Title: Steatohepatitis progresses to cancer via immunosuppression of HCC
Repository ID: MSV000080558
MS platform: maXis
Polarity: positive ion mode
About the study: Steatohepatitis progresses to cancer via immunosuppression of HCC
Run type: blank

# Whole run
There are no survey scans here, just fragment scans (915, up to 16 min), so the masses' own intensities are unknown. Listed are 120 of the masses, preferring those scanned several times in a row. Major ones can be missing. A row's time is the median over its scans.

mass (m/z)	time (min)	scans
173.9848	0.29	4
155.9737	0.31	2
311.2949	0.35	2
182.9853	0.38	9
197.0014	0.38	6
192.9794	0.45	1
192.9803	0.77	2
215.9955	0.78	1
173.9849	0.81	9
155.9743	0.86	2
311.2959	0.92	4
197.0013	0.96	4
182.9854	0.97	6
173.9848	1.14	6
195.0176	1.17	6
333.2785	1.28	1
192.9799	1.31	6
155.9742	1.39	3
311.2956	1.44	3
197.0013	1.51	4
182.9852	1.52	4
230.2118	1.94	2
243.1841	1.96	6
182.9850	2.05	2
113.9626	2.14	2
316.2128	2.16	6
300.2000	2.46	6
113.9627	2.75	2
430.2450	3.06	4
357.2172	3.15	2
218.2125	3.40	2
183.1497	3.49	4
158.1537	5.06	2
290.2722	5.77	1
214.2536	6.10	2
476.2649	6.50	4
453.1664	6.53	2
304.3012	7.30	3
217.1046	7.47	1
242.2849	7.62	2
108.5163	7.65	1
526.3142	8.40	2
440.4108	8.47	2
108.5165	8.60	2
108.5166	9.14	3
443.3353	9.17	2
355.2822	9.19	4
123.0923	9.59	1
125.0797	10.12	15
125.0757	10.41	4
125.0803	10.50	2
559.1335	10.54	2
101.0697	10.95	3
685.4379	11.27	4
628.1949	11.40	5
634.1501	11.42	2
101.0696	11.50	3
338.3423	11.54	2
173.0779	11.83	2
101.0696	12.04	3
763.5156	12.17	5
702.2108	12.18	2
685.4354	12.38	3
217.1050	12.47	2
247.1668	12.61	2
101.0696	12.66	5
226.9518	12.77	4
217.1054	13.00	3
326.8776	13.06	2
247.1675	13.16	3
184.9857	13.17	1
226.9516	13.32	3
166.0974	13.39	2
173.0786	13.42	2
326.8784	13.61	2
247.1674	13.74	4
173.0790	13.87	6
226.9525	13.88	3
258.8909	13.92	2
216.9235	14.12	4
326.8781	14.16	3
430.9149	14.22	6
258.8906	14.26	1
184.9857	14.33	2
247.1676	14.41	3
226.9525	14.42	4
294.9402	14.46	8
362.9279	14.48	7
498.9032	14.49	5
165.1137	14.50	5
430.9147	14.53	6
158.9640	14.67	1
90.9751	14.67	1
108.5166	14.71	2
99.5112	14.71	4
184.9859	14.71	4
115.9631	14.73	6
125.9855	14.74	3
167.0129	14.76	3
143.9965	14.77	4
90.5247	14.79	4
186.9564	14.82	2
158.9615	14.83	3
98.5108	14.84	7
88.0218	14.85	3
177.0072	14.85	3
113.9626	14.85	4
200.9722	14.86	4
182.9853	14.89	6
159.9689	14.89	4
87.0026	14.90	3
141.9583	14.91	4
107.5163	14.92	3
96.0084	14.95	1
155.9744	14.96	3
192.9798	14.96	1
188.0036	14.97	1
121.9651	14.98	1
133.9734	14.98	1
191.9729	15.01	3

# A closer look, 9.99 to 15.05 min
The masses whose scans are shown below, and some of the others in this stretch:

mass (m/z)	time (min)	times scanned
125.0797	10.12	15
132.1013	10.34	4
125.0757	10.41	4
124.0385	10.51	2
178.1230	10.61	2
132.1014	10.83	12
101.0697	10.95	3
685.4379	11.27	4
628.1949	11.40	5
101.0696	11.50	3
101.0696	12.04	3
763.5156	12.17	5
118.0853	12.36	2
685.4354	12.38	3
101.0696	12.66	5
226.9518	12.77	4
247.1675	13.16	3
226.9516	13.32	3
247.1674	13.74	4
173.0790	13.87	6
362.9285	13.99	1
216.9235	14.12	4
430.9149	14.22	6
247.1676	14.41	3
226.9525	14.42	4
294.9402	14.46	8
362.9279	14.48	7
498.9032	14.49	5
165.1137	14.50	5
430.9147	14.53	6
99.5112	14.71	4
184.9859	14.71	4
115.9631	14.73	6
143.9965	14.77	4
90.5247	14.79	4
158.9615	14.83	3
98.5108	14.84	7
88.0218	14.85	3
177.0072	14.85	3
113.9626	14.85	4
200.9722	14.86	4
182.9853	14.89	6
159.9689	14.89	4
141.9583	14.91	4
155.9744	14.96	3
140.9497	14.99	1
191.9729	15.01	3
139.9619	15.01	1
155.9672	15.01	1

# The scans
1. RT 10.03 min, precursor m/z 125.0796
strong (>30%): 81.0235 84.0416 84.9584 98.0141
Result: Likely inorganic or metal-containing ion. This scan alone may not settle the call.

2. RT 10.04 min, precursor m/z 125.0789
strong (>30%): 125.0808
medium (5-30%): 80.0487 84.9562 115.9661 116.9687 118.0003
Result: Likely inorganic or metal-containing ion. This scan alone may not settle the call.

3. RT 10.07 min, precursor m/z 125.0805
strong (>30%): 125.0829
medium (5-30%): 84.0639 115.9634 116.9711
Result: Likely inorganic or metal-containing ion. This scan alone may not settle the call.

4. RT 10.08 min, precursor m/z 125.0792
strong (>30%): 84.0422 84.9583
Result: Likely inorganic or metal-containing ion. This scan alone may not settle the call.

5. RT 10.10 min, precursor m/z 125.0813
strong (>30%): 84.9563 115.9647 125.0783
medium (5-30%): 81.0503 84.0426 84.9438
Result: Likely inorganic or metal-containing ion. This scan alone may not settle the call.

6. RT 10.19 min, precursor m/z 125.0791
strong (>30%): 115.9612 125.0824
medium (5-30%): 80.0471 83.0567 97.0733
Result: Likely inorganic or metal-containing ion. This scan alone may not settle the call.

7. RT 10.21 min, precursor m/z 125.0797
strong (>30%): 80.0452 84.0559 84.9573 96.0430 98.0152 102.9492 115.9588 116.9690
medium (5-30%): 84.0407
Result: Likely inorganic or metal-containing ion. This scan alone may not settle the call.

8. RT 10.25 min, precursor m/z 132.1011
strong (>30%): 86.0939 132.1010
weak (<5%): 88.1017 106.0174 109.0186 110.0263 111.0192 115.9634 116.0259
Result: The ion is C6H14NO2+. This scan alone may not settle the call.

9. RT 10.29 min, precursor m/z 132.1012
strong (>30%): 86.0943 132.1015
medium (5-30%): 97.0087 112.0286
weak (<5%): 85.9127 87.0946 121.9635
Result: The ion is C6H14NO2+. This scan alone may not settle the call.

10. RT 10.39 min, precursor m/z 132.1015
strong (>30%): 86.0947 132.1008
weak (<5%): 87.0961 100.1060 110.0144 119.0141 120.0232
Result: [M+H]+ of C6H13NO2; a weak lead is Leucine, CC(C)CC(N)C(=O)O or something close to it. Class: Carboxylic acids and derivatives.
Peaks:
86.0947 C5H12N+
132.1008 precursor

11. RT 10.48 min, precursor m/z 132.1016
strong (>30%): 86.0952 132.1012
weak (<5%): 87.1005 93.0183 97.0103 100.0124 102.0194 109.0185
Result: Ion C6H14NO2+, likely [M+H]+ of C6H13NO2; structure open. Class: Carboxylic acids and derivatives. This scan alone may not settle the call.
Peaks:
86.0952 C5H12N+
132.1012 precursor
Structure candidates for C6H13NO2 [M+H]+, most likely first:
Leucine, CC(C)CC(N)C(=O)O (0.44)
Isoleucine, CCC(C)C(N)C(=O)O (0.07)
something else (0.49)

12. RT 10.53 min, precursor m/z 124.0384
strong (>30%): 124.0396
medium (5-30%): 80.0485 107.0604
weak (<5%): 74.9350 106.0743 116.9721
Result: The ion is C6H6NO2+. This scan alone may not settle the call.

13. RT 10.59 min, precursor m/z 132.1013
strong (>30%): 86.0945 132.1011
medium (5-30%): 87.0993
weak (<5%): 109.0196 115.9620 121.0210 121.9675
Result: Best ion formula, uncertain: C6H14NO2+. This scan alone may not settle the call.

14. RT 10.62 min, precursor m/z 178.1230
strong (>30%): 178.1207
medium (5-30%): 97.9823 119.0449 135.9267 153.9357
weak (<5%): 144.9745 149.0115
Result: The ion is C11H16NO+. This scan alone may not settle the call.

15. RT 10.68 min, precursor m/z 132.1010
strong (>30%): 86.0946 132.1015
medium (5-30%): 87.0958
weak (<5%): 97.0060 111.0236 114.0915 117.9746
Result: The ion is C6H14NO2+. This scan alone may not settle the call.

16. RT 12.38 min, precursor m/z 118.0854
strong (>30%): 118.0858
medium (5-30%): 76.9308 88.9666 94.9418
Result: Best ion formula, uncertain: C5H12NO2+. This scan alone may not settle the call.

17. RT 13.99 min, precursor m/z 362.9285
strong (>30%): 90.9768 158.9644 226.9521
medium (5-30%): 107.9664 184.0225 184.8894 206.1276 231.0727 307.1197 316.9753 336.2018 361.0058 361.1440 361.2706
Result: Likely salt cluster ion.

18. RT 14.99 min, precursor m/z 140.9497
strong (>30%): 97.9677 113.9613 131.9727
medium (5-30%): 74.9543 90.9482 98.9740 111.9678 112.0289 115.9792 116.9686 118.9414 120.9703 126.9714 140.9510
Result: Likely inorganic or metal-containing ion.

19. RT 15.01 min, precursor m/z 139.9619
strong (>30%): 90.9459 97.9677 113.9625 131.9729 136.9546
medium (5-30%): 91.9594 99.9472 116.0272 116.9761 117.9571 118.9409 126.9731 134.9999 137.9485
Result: Likely inorganic or metal-containing ion.

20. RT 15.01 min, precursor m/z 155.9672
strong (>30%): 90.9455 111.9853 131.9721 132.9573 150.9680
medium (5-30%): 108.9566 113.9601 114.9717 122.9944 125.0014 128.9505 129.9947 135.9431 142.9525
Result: Likely inorganic or metal-containing ion. This scan alone may not settle the call.

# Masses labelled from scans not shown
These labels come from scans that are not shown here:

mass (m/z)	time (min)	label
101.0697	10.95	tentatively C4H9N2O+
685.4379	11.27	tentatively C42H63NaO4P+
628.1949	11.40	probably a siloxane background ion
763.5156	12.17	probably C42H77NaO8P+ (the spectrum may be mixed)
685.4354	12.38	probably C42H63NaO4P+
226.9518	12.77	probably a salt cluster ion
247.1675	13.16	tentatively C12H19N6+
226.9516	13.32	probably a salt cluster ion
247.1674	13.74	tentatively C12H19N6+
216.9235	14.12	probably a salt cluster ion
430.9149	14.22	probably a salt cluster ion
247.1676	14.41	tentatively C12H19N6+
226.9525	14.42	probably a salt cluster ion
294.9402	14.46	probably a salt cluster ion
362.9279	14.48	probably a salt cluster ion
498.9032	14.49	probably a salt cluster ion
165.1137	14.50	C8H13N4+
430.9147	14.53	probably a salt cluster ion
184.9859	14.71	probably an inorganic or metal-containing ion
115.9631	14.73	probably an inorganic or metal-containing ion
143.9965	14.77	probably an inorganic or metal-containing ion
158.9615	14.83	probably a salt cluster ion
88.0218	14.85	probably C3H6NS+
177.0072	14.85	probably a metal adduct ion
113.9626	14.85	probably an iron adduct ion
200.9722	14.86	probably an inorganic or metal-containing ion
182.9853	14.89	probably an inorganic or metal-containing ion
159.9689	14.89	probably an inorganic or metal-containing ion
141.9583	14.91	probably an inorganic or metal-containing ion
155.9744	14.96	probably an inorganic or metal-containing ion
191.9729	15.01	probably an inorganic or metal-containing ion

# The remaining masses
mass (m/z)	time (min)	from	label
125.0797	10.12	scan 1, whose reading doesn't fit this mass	not assigned
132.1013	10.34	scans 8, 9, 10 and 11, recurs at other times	tentatively Leucine or an isomer, C6H13NO2 [M+H]+ (perhaps background, or a peak's tail)
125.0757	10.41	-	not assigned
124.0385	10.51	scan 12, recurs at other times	probably C6H6NO2+ (perhaps background, or a peak's tail)
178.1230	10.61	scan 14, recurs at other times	probably C11H16NO+ (perhaps background, or a peak's tail)
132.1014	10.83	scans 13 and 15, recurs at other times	tentatively C6H14NO2+ (perhaps background, or a peak's tail)
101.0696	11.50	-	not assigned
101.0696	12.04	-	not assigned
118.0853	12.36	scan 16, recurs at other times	tentatively C5H12NO2+ (perhaps background, or a peak's tail)
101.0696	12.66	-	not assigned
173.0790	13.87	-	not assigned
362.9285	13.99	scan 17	probably a salt cluster ion
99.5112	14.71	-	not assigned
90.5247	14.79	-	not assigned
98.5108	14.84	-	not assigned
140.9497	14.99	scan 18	probably an inorganic or metal-containing ion
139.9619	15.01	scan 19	probably an inorganic or metal-containing ion
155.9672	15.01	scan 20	probably an inorganic or metal-containing ion